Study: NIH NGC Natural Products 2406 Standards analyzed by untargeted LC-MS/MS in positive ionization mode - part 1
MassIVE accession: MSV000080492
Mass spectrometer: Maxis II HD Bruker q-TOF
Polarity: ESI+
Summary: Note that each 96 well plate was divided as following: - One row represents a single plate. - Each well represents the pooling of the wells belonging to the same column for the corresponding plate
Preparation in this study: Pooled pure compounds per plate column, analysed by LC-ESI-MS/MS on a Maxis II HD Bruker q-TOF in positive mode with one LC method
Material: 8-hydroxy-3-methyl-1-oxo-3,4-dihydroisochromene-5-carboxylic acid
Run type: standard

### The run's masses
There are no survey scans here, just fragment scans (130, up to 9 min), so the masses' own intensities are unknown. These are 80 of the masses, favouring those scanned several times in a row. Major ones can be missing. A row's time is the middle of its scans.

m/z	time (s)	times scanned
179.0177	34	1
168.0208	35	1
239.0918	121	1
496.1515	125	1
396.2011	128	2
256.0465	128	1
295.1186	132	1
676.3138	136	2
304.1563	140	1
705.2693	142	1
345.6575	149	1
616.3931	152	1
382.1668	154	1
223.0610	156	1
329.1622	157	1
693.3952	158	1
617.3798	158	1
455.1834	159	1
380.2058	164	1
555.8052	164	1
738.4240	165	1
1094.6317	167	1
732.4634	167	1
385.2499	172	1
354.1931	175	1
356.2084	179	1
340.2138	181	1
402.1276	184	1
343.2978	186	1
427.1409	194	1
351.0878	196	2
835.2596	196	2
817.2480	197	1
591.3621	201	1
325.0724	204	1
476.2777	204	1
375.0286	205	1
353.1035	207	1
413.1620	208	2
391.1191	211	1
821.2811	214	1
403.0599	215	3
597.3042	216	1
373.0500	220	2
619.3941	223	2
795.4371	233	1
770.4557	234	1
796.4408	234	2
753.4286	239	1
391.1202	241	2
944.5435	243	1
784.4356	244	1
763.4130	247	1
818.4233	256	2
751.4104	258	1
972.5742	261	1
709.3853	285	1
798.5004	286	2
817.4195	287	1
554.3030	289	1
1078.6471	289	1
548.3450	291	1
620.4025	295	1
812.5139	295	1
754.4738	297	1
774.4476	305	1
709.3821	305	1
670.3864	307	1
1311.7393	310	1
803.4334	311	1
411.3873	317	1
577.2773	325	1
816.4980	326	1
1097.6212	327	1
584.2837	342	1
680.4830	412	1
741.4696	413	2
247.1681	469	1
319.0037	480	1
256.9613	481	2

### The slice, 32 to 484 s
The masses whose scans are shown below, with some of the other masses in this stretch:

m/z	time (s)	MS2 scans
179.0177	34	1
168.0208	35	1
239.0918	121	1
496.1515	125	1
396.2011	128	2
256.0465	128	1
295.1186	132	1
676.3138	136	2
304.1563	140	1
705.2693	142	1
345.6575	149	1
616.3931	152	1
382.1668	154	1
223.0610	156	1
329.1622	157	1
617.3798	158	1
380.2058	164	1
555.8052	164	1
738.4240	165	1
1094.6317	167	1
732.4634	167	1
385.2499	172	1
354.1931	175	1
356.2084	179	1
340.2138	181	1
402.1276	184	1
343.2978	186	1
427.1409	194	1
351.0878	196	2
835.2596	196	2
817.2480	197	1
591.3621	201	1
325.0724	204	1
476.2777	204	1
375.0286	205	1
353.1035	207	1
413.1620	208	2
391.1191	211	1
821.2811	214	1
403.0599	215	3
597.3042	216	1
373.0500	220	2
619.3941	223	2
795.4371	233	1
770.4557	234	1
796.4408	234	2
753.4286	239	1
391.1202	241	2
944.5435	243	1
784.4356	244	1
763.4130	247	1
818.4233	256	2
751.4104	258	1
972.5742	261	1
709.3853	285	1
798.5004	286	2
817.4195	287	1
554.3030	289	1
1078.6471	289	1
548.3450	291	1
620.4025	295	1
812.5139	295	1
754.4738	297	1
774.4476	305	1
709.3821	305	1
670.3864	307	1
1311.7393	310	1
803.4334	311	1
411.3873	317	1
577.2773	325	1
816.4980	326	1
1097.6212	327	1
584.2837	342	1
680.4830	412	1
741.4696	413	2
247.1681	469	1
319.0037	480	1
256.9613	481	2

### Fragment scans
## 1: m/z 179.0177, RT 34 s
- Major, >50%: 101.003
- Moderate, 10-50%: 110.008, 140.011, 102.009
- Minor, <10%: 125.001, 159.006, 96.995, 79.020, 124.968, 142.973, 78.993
Ion formula probably C4H12NaO2S2+. (p = 0.64).
Assigned peaks:
- m/z 79.020 C2H7OS+
- m/z 101.003 C2H6NaOS+

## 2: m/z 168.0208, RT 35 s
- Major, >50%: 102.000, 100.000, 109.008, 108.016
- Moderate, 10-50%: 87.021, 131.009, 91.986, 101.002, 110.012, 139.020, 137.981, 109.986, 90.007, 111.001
Reads as magnesium adduct ion (MgC5H8N2OS+). (p = 0.67)

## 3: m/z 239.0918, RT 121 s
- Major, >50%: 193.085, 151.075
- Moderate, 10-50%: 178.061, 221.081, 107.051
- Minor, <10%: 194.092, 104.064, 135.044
Ion C12H15O5+, likely [M+H]+ of C12H14O5; structure open. (p = 0.98). Likely class: Organooxygen compounds.
Assigned peaks:
- m/z 107.051 C7H7O+
- m/z 135.044 C8H7O2+
- m/z 151.075 C9H11O2+
- m/z 193.085 C11H13O3+
- m/z 221.081 C12H13O4+

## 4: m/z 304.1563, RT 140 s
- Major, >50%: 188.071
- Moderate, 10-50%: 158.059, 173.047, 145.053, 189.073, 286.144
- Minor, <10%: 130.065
Ion C17H22NO4+, likely [M+H]+ of C17H21NO4; structure open. (p = 0.91).
Assigned peaks:
- m/z 130.065 C9H8N+
- m/z 158.059 C10H8NO+
- m/z 188.071 C11H10NO2+
- m/z 286.144 C17H20NO3+

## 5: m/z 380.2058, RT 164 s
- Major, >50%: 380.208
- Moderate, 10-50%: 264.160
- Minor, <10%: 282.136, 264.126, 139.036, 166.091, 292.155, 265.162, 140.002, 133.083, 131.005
Ion C18H31NNaO6+, likely [M+Na]+ of C18H31NO6; structure open. (p = 0.79).
Ranked candidates for C18H31NO6 [M+Na]+:
- CCC=C(C)C(O)C(C)C(=O)NCC(=O)C(C)C(O)C(C)C(=O)OC 0.40
- none of these 0.60
Assigned peaks:
- m/z 139.036 C5H8NaO3+
- m/z 282.136 C14H20NO5+
- m/z 380.208 precursor

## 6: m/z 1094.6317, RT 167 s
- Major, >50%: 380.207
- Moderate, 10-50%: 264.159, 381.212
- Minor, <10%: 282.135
Ion formula probably C62H88N5O12+. This ion alone may not settle the call. (p = 0.65).
Assigned peaks:
- m/z 264.159 C15H22NO3+

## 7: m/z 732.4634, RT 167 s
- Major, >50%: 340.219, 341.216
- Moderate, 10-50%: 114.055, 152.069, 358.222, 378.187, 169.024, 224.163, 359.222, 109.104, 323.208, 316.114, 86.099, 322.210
Ion C36H66N3O12+, likely [2M+NH4]+ of C18H31NO6; structure open. This ion alone may not settle the call. (p = 0.71).
Assigned peaks:
- m/z 114.055 C5H8NO2+
- m/z 152.069 C8H10NO2+
- m/z 169.024 C6H5N2O4+
- m/z 341.216 C15H33O8+
- m/z 359.222 C22H31O4+

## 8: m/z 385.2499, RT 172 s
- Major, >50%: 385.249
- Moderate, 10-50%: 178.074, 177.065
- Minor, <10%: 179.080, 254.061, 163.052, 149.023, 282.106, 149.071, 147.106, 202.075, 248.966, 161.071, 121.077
Ion formula probably C23H33N2O3+. (p = 0.84).
Ranked candidates for C23H32N2O3 [M+H]+:
- CC1CCC2C(C)(C)C(O)CCC2(C)C12Cc1c(O)cc3c(c1O2)C(N)=NC3 0.22
- CC1CCC2C(C)(C)C(O)CCC2(C)C12Cc1c(O)cc3c(c1O2)CNC3=N 0.09
- none of these 0.69
Assigned peaks:
- m/z 121.077 C7H9N2+
- m/z 149.023 C8H5O3+
- m/z 149.071 C8H9N2O+
- m/z 161.071 C9H9N2O+
- m/z 163.052 C13H7+
- m/z 177.065 C9H9N2O2+
- m/z 385.249 precursor

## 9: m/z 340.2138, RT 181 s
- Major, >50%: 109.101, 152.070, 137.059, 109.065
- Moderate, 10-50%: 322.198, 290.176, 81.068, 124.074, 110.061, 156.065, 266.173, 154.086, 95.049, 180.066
Ion formula probably C18H30NO5+. (p = 0.80).
Ranked candidates for C18H31NO6 [M+H-H2O]+:
- CCC=C(C)C(O)C(C)C(=O)NCC(=O)C(C)C(O)C(C)C(=O)OC 0.21
- none of these 0.79
Assigned peaks:
- m/z 81.068 C6H9+
- m/z 95.049 C6H7O+
- m/z 109.065 C7H9O+
- m/z 109.101 C8H13+
- m/z 110.061 C6H8NO+
- m/z 124.074 C7H10NO+
- m/z 137.059 C8H9O2+
- m/z 152.070 C8H10NO2+
- m/z 154.086 C8H12NO2+
- m/z 156.065 C7H10NO3+
- m/z 180.066 C9H10NO3+
- m/z 266.173 C15H24NO3+
- m/z 290.176 C17H24NO3+
- m/z 322.198 C18H28NO4+

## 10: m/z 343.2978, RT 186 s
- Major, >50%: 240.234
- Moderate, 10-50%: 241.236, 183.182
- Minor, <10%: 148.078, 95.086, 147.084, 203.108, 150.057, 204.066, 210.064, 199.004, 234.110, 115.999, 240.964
Composition C19H39N2O3+; not identified further. (p = 0.94). Likely class: Carboxylic acids and derivatives. This scan alone may not settle the call.
Assigned peaks:
- m/z 95.086 C7H11+
- m/z 240.234 C15H30NO+

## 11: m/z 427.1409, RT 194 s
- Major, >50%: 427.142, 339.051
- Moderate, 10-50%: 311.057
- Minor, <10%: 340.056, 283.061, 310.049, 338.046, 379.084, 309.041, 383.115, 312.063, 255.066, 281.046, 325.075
[M+H]+ of C23H22O8; best candidate, uncertain: COc1c2c(cc3oc4c(C(O)CC(C)(C)O)ccc(O)c4c(=O)c13)OC1OC=CC21. (p = 0.69). Likely class: Benzopyrans.
Ranked candidates for C23H22O8 [M+H]+:
- COc1c2c(cc3oc4c(C(O)CC(C)(C)O)ccc(O)c4c(=O)c13)OC1OC=CC21 0.69
- none of these 0.31
Assigned peaks:
- m/z 255.066 C15H11O4+
- m/z 281.046 C16H9O5+
- m/z 283.061 C16H11O5+
- m/z 309.041 C17H9O6+
- m/z 311.057 C17H11O6+
- m/z 339.051 C18H11O7+
- m/z 379.084 C21H15O7+
- m/z 383.115 C21H19O7+
- m/z 427.142 precursor

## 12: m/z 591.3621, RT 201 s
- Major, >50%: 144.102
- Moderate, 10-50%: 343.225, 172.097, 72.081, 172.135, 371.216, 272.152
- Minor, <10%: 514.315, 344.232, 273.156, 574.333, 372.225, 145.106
Ion formula probably C27H51N4O10+. This scan alone may not settle the call. (p = 0.66).
Assigned peaks:
- m/z 72.081 C4H10N+
- m/z 144.102 C7H14NO2+
- m/z 172.097 C8H14NO3+
- m/z 172.135 C9H18NO2+
- m/z 343.225 C17H31N2O5+
- m/z 372.225 C15H34NO9+
- m/z 514.315 C25H44N3O8+
- m/z 574.333 C27H48N3O10+

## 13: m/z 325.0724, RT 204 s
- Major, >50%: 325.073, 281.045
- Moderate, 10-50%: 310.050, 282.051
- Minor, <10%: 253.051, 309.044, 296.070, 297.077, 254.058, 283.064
Sterigmatocystin, COc1cc2c(c3oc4cccc(O)c4c(=O)c13)C1C=COC1O2 or a close isomer (C18H12O6, [M+H]+). (p = 0.97). Likely class: Benzopyrans.
Ranked candidates for C18H12O6 [M+H]+:
- Sterigmatocystin, COc1cc2c(c3oc4cccc(O)c4c(=O)c13)C1C=COC1O2 0.21
- none of these 0.79
Assigned peaks:
- m/z 253.051 C15H9O4+
- m/z 281.045 C16H9O5+
- m/z 297.077 C17H13O5+
- m/z 325.073 precursor

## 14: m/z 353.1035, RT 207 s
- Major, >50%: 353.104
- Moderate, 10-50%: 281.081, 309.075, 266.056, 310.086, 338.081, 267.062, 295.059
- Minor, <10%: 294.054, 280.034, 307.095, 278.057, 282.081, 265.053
Ion formula probably C20H17O6+. (p = 0.52).
Ranked candidates:
- 3,6-dimethoxy-2-(4-methoxyphenyl)furo[2,3-h]chromen-4-one, COc1ccc(-c2oc3c(cc(OC)c4occc43)c(=O)c2OC)cc1 as [M+H]+ 0.06
- COc1ccc(C=C2Oc3cc(OC(C)C(=O)O)ccc3C2=O)cc1OC as [M+H-H2O]+ 0.05
- none of these 0.89
Assigned peaks:
- m/z 281.081 C17H13O4+
- m/z 295.059 C17H11O5+
- m/z 307.095 C19H15O4+
- m/z 309.075 C18H13O5+
- m/z 353.104 precursor

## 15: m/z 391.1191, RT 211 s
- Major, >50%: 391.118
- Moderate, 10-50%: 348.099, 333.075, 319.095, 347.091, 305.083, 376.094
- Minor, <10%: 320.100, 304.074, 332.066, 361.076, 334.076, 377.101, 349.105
Ion formula probably C23H19O6+. (p = 0.79).
Assigned peaks:
- m/z 305.083 C19H13O4+
- m/z 319.095 C20H15O4+
- m/z 333.075 C20H13O5+
- m/z 347.091 C21H15O5+
- m/z 349.105 C21H17O5+
- m/z 377.101 C22H17O6+
- m/z 391.118 precursor

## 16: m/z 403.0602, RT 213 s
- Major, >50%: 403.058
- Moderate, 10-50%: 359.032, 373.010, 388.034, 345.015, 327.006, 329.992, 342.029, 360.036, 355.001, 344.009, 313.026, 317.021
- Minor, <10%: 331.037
Ion C20H16ClO7+, likely [M+H]+ of C20H15ClO7; structure open. (p = 0.85).
Ranked candidates for C20H15ClO7 [M+H]+:
- 6-methoxyl austocystin A, COc1cc2oc3cc4c(c(OC)c3c(=O)c2c(OC)c1Cl)C1C=COC1O4 0.25
- COc1c2c(c(OC)c3c(=O)c4c(OC)c(Cl)ccc4oc13)C1C=COC1O2 0.14
- none of these 0.61
Assigned peaks:
- m/z 313.026 C17H10ClO4+
- m/z 317.021 C16H10ClO5+
- m/z 327.006 C17H8ClO5+
- m/z 331.037 C17H12ClO5+
- m/z 345.015 C17H10ClO6+
- m/z 359.032 C18H12ClO6+
- m/z 373.010 C18H10ClO7+
- m/z 403.058 precursor

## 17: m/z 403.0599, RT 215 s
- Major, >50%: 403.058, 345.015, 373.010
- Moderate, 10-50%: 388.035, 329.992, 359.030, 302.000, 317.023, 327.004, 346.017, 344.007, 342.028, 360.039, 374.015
Ion C20H16ClO7+, likely [M+H]+ of C20H15ClO7; structure open. (p = 0.83).
Ranked candidates for C20H15ClO7 [M+H]+:
- 6-methoxyl austocystin A, COc1cc2oc3cc4c(c(OC)c3c(=O)c2c(OC)c1Cl)C1C=COC1O4 0.25
- COc1c2c(c(OC)c3c(=O)c4c(OC)c(Cl)ccc4oc13)C1C=COC1O2 0.14
- none of these 0.61
Assigned peaks:
- m/z 317.023 C16H10ClO5+
- m/z 327.004 C17H8ClO5+
- m/z 345.015 C17H10ClO6+
- m/z 359.030 C18H12ClO6+
- m/z 373.010 C18H10ClO7+
- m/z 403.058 precursor

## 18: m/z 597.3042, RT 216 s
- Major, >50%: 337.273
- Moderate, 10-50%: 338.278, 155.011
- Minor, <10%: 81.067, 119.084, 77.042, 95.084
Tentatively the lipid LPI 18:2 (C27H49O12P, [M+H]+). This scan alone may not settle the call. (p = 0.56).
Assigned peaks:
- m/z 95.084 C7H11+
- m/z 119.084 C9H11+
- m/z 155.011 C3H8O5P+
- m/z 337.273 C21H37O3+

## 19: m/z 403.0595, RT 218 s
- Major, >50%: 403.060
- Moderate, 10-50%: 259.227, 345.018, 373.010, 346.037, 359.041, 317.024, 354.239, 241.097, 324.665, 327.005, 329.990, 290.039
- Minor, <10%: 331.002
Ion formula probably C20H16ClO7+. This scan alone may not settle the call.

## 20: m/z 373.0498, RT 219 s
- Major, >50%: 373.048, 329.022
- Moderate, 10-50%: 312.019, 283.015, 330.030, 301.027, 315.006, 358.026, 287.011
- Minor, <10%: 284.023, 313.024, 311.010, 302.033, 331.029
Ion C19H14ClO6+, likely [M+H]+ of C19H13ClO6; structure open. (p = 0.97).
Assigned peaks:
- m/z 283.015 C16H8ClO3+
- m/z 287.011 C15H8ClO4+
- m/z 301.027 C16H10ClO4+
- m/z 311.010 C17H8ClO4+
- m/z 315.006 C16H8ClO5+
- m/z 329.022 C17H10ClO5+
- m/z 373.048 precursor

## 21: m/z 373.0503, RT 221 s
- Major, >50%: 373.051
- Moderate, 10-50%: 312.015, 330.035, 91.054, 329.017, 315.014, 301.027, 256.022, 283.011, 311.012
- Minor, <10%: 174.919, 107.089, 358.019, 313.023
Likely COc1c(Cl)ccc2oc3cc4c(c(OC)c3c(=O)c12)C1C=COC1O4 (C19H13ClO6, [M+H]+).

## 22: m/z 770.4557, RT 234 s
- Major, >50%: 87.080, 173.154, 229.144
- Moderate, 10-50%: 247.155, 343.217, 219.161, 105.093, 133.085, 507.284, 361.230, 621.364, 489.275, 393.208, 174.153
Composition C36H68NO16+; not identified further. (p = 0.99).
Assigned peaks:
- m/z 87.080 C5H11O+
- m/z 105.093 C5H13O2+
- m/z 133.085 C6H13O3+
- m/z 173.154 C10H21O2+
- m/z 219.161 C11H23O4+
- m/z 229.144 C12H21O4+
- m/z 247.155 C12H23O5+
- m/z 507.284 C24H43O11+

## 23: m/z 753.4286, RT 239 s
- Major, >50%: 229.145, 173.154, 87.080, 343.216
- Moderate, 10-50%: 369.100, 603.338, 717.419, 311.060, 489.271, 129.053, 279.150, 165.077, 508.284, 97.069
Likely CCC(C)C(O)C(=O)OC(C(=O)OC(C(=O)OC(C(=O)OC(C(=O)OCC(O)C(O)C(O)C(O)CO)C(C)CC)C(C)CC)C(C)CC)C(C)CC or a close isomer (C36H64O16, [M+H]+). (p = 0.74).
Ranked candidates for C36H64O16 [M+H]+:
- CCC(C)C(O)C(=O)OC(C(=O)OC(C(=O)OC(C(=O)OC(C(=O)OCC(O)C(O)C(O)C(O)CO)C(C)CC)C(C)CC)C(C)CC)C(C)CC 0.30
- Hormonemate C, CCC(C)C(O)C(=O)OC(C(=O)OC(C(=O)OC(C(=O)OC(C(=O)OC(C(O)CO)C(O)C(O)CO)C(C)CC)C(C)CC)C(C)CC)C(C)CC 0.10
- none of these 0.60
Assigned peaks:
- m/z 87.080 C5H11O+
- m/z 165.077 C6H13O5+
- m/z 173.154 C10H21O2+
- m/z 229.145 C12H21O4+
- m/z 311.060 C10H15O11+
- m/z 489.271 C24H41O10+
- m/z 603.338 C30H51O12+

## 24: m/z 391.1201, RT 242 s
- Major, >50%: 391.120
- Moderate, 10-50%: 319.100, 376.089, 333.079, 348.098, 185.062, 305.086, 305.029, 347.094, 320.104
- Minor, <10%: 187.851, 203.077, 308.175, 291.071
Ion formula probably C23H19O6+. This scan alone may not settle the call.

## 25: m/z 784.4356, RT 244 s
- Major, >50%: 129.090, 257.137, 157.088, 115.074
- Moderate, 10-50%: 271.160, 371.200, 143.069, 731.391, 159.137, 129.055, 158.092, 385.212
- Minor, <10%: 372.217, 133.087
Ion formula probably C36H66NO17+. (p = 0.66).
Assigned peaks:
- m/z 115.074 C6H11O2+
- m/z 129.055 C6H9O3+
- m/z 129.090 C7H13O2+
- m/z 133.087 C6H13O3+
- m/z 143.069 C7H11O3+
- m/z 157.088 C8H13O3+
- m/z 159.137 C9H19O2+
- m/z 257.137 C13H21O5+
- m/z 371.200 C26H27O2+
- m/z 372.217 C22H30NO4+
- m/z 731.391 C36H59O15+

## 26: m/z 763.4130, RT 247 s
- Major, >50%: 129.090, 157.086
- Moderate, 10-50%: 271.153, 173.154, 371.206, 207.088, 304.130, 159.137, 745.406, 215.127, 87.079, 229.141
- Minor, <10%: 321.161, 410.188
Likely CCC(C)C(OC(=O)C(OC(C)=O)C(C)C)C(=O)OC(C(=O)OC(C(=O)OC(C(=O)OCC(O)C(O)C(O)C(O)CO)C(C)CC)C(C)CC)C(C)CC (C37H64O17, [M+H-H2O]+). (p = 0.78). Likely class: Peptidomimetics.
Ranked candidates for C37H64O17 [M+H-H2O]+:
- CCC(C)C(OC(=O)C(OC(C)=O)C(C)C)C(=O)OC(C(=O)OC(C(=O)OC(C(=O)OCC(O)C(O)C(O)C(O)CO)C(C)CC)C(C)CC)C(C)CC 0.78
- none of these 0.22
Assigned peaks:
- m/z 87.079 C5H11O+
- m/z 129.090 C7H13O2+
- m/z 157.086 C8H13O3+
- m/z 159.137 C9H19O2+
- m/z 173.154 C10H21O2+
- m/z 207.088 C8H15O6+
- m/z 215.127 C11H19O4+
- m/z 229.141 C12H21O4+ (piece *C(OC(=O)C(OC(C)=O)C(C)C)C(C)CC)
- m/z 271.153 C14H23O5+
- m/z 321.161 C25H21+
- m/z 371.206 C19H31O7+
- m/z 745.406 C37H61O15+

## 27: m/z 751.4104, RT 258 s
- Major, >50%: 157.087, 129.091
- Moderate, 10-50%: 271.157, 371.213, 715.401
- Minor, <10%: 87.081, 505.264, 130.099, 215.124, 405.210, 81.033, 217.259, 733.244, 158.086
Ion formula probably C36H63O16+. (p = 0.89).
Assigned peaks:
- m/z 81.033 C5H5O+
- m/z 87.081 C5H11O+
- m/z 129.091 C7H13O2+
- m/z 157.087 C8H13O3+
- m/z 271.157 C14H23O5+
- m/z 505.264 C24H41O11+

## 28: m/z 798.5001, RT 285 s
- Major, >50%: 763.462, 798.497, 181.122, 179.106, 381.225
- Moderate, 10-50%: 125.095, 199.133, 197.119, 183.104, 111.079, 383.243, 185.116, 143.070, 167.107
Composition C42H72NO13+; not identified further. (p = 0.97).
Assigned peaks:
- m/z 111.079 C7H11O+
- m/z 125.095 C8H13O+
- m/z 143.070 C7H11O3+
- m/z 167.107 C10H15O2+
- m/z 179.106 C11H15O2+
- m/z 181.122 C11H17O2+
- m/z 185.116 C10H17O3+
- m/z 197.119 C11H17O3+
- m/z 199.133 C11H19O3+
- m/z 383.243 C21H35O6+
- m/z 763.462 C42H67O12+
- m/z 798.497 precursor

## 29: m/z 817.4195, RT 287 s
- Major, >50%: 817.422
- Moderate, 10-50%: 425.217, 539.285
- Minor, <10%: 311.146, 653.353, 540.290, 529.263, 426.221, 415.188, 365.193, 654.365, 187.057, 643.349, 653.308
CCC(C)C(OC(C)=O)C(=O)OC(C(=O)OC(C(=O)OC(C(=O)OC(C(=O)OC(CO)C(O)C(O)C(O)CO)C(C)CC)C(C)CC)C(C)CC)C(C)CC or a close isomer (C38H66O17, [M+Na]+). (p = 1.00).
Ranked candidates for C38H66O17 [M+Na]+:
- CCC(C)C(OC(C)=O)C(=O)OC(C(=O)OC(C(=O)OC(C(=O)OC(C(=O)OC(CO)C(O)C(O)C(O)CO)C(C)CC)C(C)CC)C(C)CC)C(C)CC 0.22
- CCC(C)C(OC(C)=O)C(=O)OC(C(=O)OC(C(=O)OC(C(=O)OC(C(=O)OCC(O)C(O)C(O)C(O)CO)C(C)CC)C(C)CC)C(C)CC)C(C)CC 0.09
- none of these 0.69
Assigned peaks:
- m/z 187.057 C6H12NaO5+
- m/z 817.422 precursor

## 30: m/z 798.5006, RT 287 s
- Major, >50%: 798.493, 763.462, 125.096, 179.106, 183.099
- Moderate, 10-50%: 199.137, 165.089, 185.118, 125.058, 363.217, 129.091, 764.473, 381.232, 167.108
Composition C42H72NO13+; not identified further. (p = 0.98).
Assigned peaks:
- m/z 125.058 C7H9O2+
- m/z 125.096 C8H13O+
- m/z 129.091 C7H13O2+
- m/z 165.089 C10H13O2+
- m/z 167.108 C10H15O2+
- m/z 179.106 C11H15O2+
- m/z 185.118 C10H17O3+
- m/z 363.217 C21H31O5+
- m/z 763.462 C42H67O12+
- m/z 798.493 precursor

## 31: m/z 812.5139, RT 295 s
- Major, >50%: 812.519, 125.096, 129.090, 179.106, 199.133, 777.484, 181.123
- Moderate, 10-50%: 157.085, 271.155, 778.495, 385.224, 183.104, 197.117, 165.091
Ion formula probably C43H74NO13+. (p = 0.54).
Assigned peaks:
- m/z 125.096 C8H13O+
- m/z 129.090 C7H13O2+
- m/z 157.085 C8H13O3+
- m/z 165.091 C10H13O2+
- m/z 179.106 C11H15O2+
- m/z 181.123 C11H17O2+
- m/z 197.117 C11H17O3+
- m/z 199.133 C11H19O3+
- m/z 271.155 C14H23O5+
- m/z 385.224 C20H33O7+
- m/z 777.484 C43H69O12+
- m/z 812.519 precursor

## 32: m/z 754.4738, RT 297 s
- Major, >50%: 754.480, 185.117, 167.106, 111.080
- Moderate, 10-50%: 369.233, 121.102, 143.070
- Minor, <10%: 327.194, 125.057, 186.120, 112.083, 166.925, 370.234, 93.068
Composition C40H68NO12+; not identified further. (p = 1.00). Likely class: Macrolides and analogues.
Assigned peaks:
- m/z 93.068 C7H9+
- m/z 111.080 C7H11O+
- m/z 121.102 C9H13+
- m/z 143.070 C7H11O3+
- m/z 167.106 C10H15O2+
- m/z 185.117 C10H17O3+
- m/z 327.194 C21H27O3+
- m/z 754.480 precursor

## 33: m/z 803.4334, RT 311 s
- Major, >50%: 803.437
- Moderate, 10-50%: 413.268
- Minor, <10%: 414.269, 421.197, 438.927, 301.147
Tentatively Dinactin, CCC1CC2CCC(O2)C(C)C(=O)OC(C)CC2CCC(O2)C(C)C(=O)OC(CC)CC2CCC(O2)C(C)C(=O)OC(C)CC2CCC(O2)C(C)C(=O)O1 or a related isomer (C42H68O12, [M+K]+). This ion alone may not settle the call. (p = 0.68)

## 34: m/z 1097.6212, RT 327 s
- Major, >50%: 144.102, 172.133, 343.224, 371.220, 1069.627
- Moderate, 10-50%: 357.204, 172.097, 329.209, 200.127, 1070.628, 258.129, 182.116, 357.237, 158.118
Ion formula probably C53H89N6O18+. (p = 0.89).
Ranked candidates for C53H88N6O18 [M+H]+:
- Streptodepsipeptide P11A, CCC1OC(=O)C(C(C)C)NC(=O)C(C)OC(=O)C(C(C)C)NC(=O)C(C(C)C)OC(=O)C(C(C)C)NC(=O)C(C)OC(=O)C(C(C)C)NC(=O)C(C(C)C)OC(=O)C(C(C)C)NC(=O)C(C)OC(=O)C(C(C)C)NC1=O 0.34
- none of these 0.66
Assigned peaks:
- m/z 144.102 C7H14NO2+
- m/z 158.118 C8H16NO2+
- m/z 172.097 C8H14NO3+
- m/z 172.133 C9H18NO2+
- m/z 200.127 C10H18NO3+
- m/z 1069.627 C52H89N6O17+

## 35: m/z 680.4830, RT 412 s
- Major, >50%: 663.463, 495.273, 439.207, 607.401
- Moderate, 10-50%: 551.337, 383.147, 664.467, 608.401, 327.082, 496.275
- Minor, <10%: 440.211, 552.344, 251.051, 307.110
Composition C42H67NO4P+; not identified further.

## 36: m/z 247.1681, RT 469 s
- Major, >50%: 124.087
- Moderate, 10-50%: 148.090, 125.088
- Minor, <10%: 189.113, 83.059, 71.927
Ion formula probably C12H19N6+. (p = 0.74).
Assigned peaks:
- m/z 83.059 C4H7N2+
- m/z 124.087 C6H10N3+
- m/z 189.113 C10H13N4+

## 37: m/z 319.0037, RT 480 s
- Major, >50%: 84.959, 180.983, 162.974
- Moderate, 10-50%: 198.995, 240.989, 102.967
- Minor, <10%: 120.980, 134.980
Likely inorganic or metal-containing ion. (p = 0.80)

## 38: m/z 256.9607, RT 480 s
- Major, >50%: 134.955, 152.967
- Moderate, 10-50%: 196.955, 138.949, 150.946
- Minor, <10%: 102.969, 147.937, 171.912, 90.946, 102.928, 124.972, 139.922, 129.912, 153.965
Likely inorganic or metal-containing ion. This scan alone may not settle the call. (p = 0.71)

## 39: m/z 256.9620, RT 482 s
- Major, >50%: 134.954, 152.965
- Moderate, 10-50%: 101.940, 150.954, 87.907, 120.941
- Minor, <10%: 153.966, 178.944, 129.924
Likely inorganic or metal-containing ion. (p = 0.80)

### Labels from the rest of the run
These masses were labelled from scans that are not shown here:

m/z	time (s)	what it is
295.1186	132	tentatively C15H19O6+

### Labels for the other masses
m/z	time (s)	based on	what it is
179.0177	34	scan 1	tentatively C4H12NaO2S2+
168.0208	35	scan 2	probably a magnesium adduct ion
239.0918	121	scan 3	probably C12H14O5 [M+H]+
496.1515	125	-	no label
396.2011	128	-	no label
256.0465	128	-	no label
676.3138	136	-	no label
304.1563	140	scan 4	probably C17H21NO4 [M+H]+
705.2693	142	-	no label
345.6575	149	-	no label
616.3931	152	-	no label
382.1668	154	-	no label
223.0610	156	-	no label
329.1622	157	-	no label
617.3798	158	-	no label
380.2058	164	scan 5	probably C18H31NO6 [M+Na]+
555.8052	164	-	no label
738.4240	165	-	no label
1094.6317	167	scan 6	tentatively C62H88N5O12+
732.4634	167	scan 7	probably C18H31NO6 [2M+NH4]+
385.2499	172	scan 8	tentatively C23H33N2O3+
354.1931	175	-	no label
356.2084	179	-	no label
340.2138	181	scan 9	tentatively C18H30NO5+
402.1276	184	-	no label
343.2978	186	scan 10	probably C19H39N2O3+
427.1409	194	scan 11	tentatively COc1c2c(cc3oc4c(C(O)CC(C)(C)O)ccc(O)c4c(=O)c13)OC1OC=CC21, C23H22O8 [M+H]+
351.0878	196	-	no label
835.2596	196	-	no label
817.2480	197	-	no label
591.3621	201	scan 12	tentatively C27H51N4O10+
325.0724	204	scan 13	Sterigmatocystin or an isomer, C18H12O6 [M+H]+
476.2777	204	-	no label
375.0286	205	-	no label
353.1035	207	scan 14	tentatively C20H17O6+
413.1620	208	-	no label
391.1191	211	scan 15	tentatively C23H19O6+
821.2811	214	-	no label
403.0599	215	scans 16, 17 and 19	probably C20H15ClO7 [M+H]+
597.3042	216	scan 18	tentatively LPI 18:2, C27H49O12P [M+H]+
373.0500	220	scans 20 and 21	likely COc1c(Cl)ccc2oc3cc4c(c(OC)c3c(=O)c12)C1C=COC1O4, C19H13ClO6 [M+H]+
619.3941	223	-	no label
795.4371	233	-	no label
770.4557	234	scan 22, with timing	probably [M+NH4]+ of the molecule that gives 753.4286 (C36H64O16)
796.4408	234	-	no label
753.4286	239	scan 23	likely CCC(C)C(O)C(=O)OC(C(=O)OC(C(=O)OC(C(=O)OC(C(=O)OCC(O)C(O)C(O)C(O)CO)C(C)CC)C(C)CC)C(C)CC)C(C)CC or an isomer, C36H64O16 [M+H]+
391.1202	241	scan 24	tentatively C23H19O6+
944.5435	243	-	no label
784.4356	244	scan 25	tentatively C36H66NO17+
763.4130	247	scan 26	likely CCC(C)C(OC(=O)C(OC(C)=O)C(C)C)C(=O)OC(C(=O)OC(C(=O)OC(C(=O)OCC(O)C(O)C(O)C(O)CO)C(C)CC)C(C)CC)C(C)CC, C37H64O17 [M+H-H2O]+
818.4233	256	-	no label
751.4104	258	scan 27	tentatively C36H63O16+
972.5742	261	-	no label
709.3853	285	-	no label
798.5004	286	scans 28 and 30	C42H72NO13+
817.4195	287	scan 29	CCC(C)C(OC(C)=O)C(=O)OC(C(=O)OC(C(=O)OC(C(=O)OC(C(=O)OC(CO)C(O)C(O)C(O)CO)C(C)CC)C(C)CC)C(C)CC)C(C)CC or an isomer, C38H66O17 [M+Na]+
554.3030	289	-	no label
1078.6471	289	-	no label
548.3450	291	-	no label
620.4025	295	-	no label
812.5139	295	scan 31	tentatively C43H74NO13+
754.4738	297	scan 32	C40H68NO12+
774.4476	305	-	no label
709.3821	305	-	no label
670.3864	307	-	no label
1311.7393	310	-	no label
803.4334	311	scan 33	tentatively Dinactin or an isomer, C42H68O12 [M+K]+
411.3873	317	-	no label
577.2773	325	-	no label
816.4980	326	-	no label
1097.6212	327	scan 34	tentatively C53H89N6O18+
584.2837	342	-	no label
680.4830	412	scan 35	probably C42H67NO4P+
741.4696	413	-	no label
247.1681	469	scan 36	tentatively C12H19N6+
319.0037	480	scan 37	probably an inorganic or metal-containing ion
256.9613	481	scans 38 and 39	probably an inorganic or metal-containing ion

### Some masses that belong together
- At 239 s, 2 masses probably come from one molecule, likely CCC(C)C(O)C(=O)OC(C(=O)OC(C(=O)OC(C(=O)OC(C(=O)OCC(O)C(O)C(O)C(O)CO)C(C)CC)C(C)CC)C(C)CC)C(C)CC or an isomer (C36H64O16): 753.4286 [M+H]+ and 770.4557 [M+NH4]+.